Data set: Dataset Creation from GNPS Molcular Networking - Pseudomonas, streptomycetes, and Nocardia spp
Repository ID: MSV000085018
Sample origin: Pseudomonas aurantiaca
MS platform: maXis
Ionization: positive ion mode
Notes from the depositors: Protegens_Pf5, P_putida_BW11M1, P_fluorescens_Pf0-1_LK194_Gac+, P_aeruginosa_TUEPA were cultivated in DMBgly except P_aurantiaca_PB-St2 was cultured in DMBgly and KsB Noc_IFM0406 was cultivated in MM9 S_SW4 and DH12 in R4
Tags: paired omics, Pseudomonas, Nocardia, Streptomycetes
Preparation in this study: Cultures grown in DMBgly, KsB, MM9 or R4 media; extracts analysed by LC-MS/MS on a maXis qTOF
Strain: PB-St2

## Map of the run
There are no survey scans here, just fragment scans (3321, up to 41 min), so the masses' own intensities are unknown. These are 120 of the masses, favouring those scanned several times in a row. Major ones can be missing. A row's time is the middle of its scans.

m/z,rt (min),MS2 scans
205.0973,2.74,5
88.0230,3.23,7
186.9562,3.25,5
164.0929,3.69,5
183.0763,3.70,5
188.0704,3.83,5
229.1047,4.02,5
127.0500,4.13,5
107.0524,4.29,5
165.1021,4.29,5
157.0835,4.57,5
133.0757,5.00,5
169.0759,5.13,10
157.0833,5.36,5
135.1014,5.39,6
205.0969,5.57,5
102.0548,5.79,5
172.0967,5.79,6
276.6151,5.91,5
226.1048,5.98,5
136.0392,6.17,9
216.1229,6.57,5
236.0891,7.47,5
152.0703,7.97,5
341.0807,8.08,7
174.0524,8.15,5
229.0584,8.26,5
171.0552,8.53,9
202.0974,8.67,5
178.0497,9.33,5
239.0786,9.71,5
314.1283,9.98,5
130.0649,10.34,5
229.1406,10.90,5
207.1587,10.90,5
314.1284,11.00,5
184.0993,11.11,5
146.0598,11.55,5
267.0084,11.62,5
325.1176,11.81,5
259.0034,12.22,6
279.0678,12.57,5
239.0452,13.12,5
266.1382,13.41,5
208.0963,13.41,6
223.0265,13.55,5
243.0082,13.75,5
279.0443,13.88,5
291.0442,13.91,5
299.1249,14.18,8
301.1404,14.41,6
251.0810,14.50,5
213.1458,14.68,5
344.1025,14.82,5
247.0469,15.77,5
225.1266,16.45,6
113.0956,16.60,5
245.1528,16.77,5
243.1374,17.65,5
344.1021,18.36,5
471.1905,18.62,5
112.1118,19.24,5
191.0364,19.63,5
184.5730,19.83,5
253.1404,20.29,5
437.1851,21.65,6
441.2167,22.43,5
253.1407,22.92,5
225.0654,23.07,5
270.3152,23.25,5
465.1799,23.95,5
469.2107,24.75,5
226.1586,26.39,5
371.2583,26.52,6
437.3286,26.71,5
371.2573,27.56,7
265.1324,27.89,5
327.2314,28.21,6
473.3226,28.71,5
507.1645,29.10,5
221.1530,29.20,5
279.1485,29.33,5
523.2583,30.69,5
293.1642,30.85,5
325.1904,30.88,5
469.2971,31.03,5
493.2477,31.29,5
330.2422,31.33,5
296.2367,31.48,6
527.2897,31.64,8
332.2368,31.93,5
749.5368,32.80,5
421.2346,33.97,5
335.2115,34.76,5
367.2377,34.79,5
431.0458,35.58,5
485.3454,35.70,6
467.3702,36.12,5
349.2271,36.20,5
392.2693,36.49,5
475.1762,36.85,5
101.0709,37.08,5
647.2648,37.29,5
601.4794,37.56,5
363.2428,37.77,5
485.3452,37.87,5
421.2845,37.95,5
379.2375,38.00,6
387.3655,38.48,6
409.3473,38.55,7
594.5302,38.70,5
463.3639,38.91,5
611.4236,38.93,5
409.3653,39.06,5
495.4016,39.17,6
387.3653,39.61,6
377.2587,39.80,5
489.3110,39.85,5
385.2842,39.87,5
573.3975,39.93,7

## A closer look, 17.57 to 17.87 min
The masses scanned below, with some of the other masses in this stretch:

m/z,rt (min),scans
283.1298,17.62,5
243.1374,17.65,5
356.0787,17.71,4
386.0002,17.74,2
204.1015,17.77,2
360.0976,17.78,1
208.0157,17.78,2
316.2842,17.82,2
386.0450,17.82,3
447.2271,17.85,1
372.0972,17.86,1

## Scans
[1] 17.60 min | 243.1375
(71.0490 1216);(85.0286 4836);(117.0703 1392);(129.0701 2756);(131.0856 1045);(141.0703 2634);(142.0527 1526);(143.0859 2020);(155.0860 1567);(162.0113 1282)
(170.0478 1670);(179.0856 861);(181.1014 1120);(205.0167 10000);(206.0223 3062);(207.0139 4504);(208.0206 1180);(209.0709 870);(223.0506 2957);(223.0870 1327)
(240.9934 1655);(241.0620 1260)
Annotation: Tentative composition C16H19O2+. Much of the strong signal is not assigned to this ion.

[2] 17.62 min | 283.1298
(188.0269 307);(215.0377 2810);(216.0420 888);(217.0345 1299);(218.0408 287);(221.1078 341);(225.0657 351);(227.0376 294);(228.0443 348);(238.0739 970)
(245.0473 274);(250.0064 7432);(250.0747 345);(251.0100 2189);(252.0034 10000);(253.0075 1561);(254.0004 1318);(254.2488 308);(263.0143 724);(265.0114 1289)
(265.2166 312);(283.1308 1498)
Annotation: Tentative composition C16H20NaO3+. This ion alone may not settle the call. Much of the strong signal is not assigned to this ion.

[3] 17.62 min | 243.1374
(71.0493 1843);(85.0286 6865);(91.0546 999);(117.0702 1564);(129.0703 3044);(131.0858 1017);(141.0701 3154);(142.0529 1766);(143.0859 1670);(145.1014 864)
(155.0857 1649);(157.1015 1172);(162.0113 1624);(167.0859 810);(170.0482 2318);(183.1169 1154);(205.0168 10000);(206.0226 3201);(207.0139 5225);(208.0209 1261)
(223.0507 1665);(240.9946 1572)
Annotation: Tentative composition C16H19O2+. Much of the strong signal is not assigned to this ion.

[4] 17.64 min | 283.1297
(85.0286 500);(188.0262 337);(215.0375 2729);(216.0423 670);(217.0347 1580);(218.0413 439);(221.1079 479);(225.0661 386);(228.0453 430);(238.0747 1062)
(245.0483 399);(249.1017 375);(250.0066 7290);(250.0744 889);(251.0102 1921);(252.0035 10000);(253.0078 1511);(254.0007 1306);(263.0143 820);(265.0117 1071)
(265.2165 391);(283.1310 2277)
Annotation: Tentative composition C16H20NaO3+. This ion alone may not settle the call. Much of the strong signal is not assigned to this ion.

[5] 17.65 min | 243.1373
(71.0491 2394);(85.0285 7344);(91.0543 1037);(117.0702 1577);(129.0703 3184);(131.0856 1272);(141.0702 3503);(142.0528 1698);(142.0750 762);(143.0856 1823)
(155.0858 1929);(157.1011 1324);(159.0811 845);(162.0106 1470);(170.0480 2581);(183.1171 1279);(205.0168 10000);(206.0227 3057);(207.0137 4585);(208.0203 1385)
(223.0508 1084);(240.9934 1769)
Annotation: Tentative composition C16H19O2+.

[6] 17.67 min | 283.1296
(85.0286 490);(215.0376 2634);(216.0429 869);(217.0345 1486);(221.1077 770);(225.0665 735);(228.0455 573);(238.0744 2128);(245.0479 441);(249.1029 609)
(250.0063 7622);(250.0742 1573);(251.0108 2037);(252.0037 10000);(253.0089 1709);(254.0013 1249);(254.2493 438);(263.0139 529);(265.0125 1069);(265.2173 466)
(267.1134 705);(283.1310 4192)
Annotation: The ion is C16H20NaO3+. This ion alone may not settle the call. Much of the strong signal is not assigned to this ion.

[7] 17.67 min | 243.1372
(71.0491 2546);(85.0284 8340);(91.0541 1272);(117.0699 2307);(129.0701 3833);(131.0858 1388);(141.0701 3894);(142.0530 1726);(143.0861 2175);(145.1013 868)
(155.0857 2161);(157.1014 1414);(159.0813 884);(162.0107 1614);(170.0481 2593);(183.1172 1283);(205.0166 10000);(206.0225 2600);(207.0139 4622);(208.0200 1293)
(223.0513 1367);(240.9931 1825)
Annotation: Tentative composition C16H19O2+. Confidence 0.78.
Peak formulas, by exact mass: 71.0491: C4H7O+; 85.0284: C4H5O2+; 91.0541: C7H7+; 117.0699: C9H9+; 129.0701: C10H9+; 131.0858: C10H11+; 141.0701: C11H9+; 143.0861: C11H11+; 145.1013: C11H13+ (loss of C5H6O2); 155.0857: C12H11+ (loss of C4H8O2); 157.1014: C12H13+ (loss of C4H6O2); 159.0813: C11H11O+ (loss of C5H8O); 183.1172: C14H15+ (loss of C2H4O2)

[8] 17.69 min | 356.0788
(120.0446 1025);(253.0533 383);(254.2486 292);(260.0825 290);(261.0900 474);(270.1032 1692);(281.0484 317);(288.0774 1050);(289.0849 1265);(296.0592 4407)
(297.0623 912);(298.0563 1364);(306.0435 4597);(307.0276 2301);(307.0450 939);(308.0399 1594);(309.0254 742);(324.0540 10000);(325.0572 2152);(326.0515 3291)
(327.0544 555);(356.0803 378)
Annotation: C18H15ClN3O3+; most likely C18H14ClN3O3 as [M+H]+. No structure assigned. Confidence 0.98.
Peak formulas, by exact mass: 120.0446: C7H6NO+; 270.1032: C18H12N3+; 289.0849: C17H11N3O2+•; 296.0592: C16H11ClN3O+ (loss of C2H4O2); 306.0435: C17H9ClN3O+; 307.0276: C17H8ClN2O2+; 324.0540: C17H11ClN3O2+ (loss of CH4O); 356.0803: C18H15ClN3O3+ (precursor)

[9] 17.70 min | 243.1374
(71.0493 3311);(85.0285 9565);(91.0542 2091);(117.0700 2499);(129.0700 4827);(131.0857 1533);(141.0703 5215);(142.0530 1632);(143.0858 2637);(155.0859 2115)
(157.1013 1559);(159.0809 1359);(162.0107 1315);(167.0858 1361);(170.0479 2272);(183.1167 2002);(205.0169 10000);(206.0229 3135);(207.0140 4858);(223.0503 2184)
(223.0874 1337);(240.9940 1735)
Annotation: Tentative composition C16H19O2+. Confidence 0.78.
Peak formulas, by exact mass: 71.0493: C4H7O+; 85.0285: C4H5O2+; 91.0542: C7H7+; 117.0700: C9H9+; 129.0700: C10H9+; 131.0857: C10H11+; 141.0703: C11H9+; 143.0858: C11H11+; 155.0859: C12H11+ (loss of C4H8O2); 157.1013: C12H13+ (loss of C4H6O2); 159.0809: C11H11O+ (loss of C5H8O); 167.0858: C13H11+ (loss of C3H8O2); 183.1167: C14H15+ (loss of C2H4O2)

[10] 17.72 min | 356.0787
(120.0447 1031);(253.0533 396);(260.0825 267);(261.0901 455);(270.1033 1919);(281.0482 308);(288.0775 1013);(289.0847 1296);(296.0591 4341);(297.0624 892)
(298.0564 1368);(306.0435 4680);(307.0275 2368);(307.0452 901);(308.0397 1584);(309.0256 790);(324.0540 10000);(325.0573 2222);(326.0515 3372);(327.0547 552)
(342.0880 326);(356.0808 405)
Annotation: C18H15ClN3O3+; most likely C18H14ClN3O3 as [M+H]+. No structure assigned. Confidence 0.98.
Peak formulas, by exact mass: 120.0447: C7H6NO+; 270.1033: C18H12N3+; 289.0847: C17H11N3O2+•; 296.0591: C16H11ClN3O+ (loss of C2H4O2); 306.0435: C17H9ClN3O+; 307.0275: C17H8ClN2O2+; 324.0540: C17H11ClN3O2+ (loss of CH4O); 356.0808: C18H15ClN3O3+ (precursor)

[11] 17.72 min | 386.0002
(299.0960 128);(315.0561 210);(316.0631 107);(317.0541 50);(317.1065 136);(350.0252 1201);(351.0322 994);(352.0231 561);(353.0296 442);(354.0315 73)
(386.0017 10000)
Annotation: Tentative composition C19H11Cl3N3+. Confidence 0.60.
Peak formulas, by exact mass: 316.0631: C19H11ClN3+ (loss of Cl2); 350.0252: C19H10Cl2N3+ (loss of HCl); 351.0322: C19H11Cl2N3+•; 386.0017: C19H11Cl3N3+ (precursor)

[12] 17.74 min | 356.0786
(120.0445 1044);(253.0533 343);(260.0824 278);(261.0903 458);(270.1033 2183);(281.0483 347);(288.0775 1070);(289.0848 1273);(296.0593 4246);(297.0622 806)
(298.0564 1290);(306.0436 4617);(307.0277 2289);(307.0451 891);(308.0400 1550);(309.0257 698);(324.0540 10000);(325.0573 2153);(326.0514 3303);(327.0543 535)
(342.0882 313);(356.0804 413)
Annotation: C18H15ClN3O3+; most likely C18H14ClN3O3 as [M+H]+. No structure assigned. Confidence 0.98.
Peak formulas, by exact mass: 120.0445: C7H6NO+; 270.1033: C18H12N3+; 289.0848: C17H11N3O2+•; 296.0593: C16H11ClN3O+ (loss of C2H4O2); 306.0436: C17H9ClN3O+; 307.0277: C17H8ClN2O2+; 324.0540: C17H11ClN3O2+ (loss of CH4O); 356.0804: C18H15ClN3O3+ (precursor)

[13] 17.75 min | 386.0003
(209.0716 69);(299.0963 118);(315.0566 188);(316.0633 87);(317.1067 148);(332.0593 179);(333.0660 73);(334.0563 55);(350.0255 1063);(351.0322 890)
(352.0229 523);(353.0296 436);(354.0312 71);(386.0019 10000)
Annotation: Tentative composition C19H11Cl3N3+. Confidence 0.60.
Peak formulas, by exact mass: 316.0633: C19H11ClN3+ (loss of Cl2); 350.0255: C19H10Cl2N3+ (loss of HCl); 351.0322: C19H11Cl2N3+•; 386.0019: C19H11Cl3N3+ (precursor)

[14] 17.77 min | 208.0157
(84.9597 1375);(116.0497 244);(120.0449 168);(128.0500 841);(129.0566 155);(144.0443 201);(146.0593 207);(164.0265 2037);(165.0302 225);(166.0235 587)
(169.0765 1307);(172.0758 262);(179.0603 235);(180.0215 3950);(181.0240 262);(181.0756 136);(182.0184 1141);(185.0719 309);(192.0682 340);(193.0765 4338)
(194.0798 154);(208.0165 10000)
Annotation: C10H7ClNO2+; most likely C10H6ClNO2 as [M+H]+. No structure assigned.

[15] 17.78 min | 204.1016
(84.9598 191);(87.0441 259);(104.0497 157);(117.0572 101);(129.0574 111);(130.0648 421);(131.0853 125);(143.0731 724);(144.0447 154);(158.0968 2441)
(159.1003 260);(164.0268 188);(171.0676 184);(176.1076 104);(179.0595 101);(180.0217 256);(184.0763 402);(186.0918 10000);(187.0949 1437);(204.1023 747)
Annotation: C12H14NO2+; most likely C12H13NO2 as [M+H]+. No structure assigned. Confidence 0.91.
Peak formulas, by exact mass: 130.0648: C9H8N+ (loss of C3H6O2); 158.0968: C11H12N+ (loss of CH2O2); 186.0918: C12H12NO+ (loss of H2O); 204.1023: C12H14NO2+ (precursor)

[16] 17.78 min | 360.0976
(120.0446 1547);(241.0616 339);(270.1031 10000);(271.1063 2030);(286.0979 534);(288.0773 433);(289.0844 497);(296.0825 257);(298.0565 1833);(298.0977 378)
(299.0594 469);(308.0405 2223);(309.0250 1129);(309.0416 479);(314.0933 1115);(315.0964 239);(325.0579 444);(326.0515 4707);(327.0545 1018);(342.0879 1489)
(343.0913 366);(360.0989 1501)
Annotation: C20H14N3O4+; most likely C20H13N3O4 as [M+H]+. No structure assigned. Confidence 0.70.
Peak formulas, by exact mass: 120.0446: C7H6NO+; 270.1031: C18H12N3+ (loss of C2H2O4); 286.0979: C18H12N3O+ (loss of C2H2O3); 288.0773: C17H10N3O2+ (loss of C3H4O2); 314.0933: C19H12N3O2+ (loss of CH2O2); 342.0879: C20H12N3O3+ (loss of H2O); 360.0989: C20H14N3O4+ (precursor)

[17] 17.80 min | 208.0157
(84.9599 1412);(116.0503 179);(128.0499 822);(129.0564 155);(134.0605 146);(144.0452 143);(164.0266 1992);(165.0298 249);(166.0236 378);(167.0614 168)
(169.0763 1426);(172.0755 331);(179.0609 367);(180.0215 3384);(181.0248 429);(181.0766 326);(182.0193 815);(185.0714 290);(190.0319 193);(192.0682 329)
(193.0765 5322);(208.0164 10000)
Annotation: C10H7ClNO2+; most likely C10H6ClNO2 as [M+H]+. No structure assigned.

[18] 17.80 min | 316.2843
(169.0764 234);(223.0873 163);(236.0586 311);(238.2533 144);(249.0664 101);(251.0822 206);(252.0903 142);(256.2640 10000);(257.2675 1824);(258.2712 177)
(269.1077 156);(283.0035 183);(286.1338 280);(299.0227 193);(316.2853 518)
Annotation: Losses from the precursor: C2H4O2 to 256.2640. Candidate ion formulas, none certain: C18H38NO3+ 0.16.

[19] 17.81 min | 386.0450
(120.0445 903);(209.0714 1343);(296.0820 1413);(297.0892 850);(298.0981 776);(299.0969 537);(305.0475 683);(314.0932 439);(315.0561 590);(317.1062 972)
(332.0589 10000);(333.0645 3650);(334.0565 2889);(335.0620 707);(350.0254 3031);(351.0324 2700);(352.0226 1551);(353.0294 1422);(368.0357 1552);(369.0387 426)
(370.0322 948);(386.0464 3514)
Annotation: C19H14Cl2N3O2+; most likely C19H13Cl2N3O2 as [M+H]+. No structure assigned. Confidence 0.97.
Peak formulas, by exact mass: 120.0445: C7H6NO+; 209.0714: C13H9N2O+; 298.0981: C19H12N3O+; 305.0475: C18H10ClN2O+ (loss of CH4ClNO); 332.0589: C19H11ClN3O+; 350.0254: C19H10Cl2N3+ (loss of 2 H2O); 351.0324: C19H11Cl2N3+•; 368.0357: C19H12Cl2N3O+ (loss of H2O); 386.0464: C19H14Cl2N3O2+ (precursor)

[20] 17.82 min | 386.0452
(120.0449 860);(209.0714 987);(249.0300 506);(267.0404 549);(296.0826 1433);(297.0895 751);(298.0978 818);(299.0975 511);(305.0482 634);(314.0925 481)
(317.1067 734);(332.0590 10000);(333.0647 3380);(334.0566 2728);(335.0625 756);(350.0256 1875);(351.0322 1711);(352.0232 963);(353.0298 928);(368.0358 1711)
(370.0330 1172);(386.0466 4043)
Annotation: C19H14Cl2N3O2+; most likely C19H13Cl2N3O2 as [M+H]+. No structure assigned. Confidence 0.97.
Peak formulas, by exact mass: 120.0449: C7H6NO+; 209.0714: C13H9N2O+; 298.0978: C19H12N3O+; 305.0482: C18H10ClN2O+ (loss of CH4ClNO); 332.0590: C19H11ClN3O+; 350.0256: C19H10Cl2N3+ (loss of 2 H2O); 351.0322: C19H11Cl2N3+•; 368.0358: C19H12Cl2N3O+ (loss of H2O); 386.0466: C19H14Cl2N3O2+ (precursor)

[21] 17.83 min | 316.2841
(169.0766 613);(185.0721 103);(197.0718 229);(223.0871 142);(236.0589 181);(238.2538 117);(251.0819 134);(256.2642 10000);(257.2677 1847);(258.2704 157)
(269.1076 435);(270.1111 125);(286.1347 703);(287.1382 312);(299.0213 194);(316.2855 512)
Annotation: Losses from the precursor: C2H4O2 to 256.2642. Candidate ion formulas, none certain: C18H38NO3+ 0.09.

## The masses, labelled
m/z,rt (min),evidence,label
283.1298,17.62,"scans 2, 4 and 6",tentatively C16H20NaO3+ (the spectrum may be mixed)
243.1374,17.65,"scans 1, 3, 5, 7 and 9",tentatively C16H19O2+ (the spectrum may be mixed)
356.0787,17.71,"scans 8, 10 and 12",probably C18H14ClN3O3 [M+H]+
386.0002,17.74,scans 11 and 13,tentatively C19H11Cl3N3+
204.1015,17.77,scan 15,probably C12H13NO2 [M+H]+
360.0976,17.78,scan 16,probably C20H13N3O4 [M+H]+
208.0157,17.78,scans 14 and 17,probably C10H6ClNO2 [M+H]+
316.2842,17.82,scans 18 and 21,unknown
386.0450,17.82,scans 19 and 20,probably C19H13Cl2N3O2 [M+H]+
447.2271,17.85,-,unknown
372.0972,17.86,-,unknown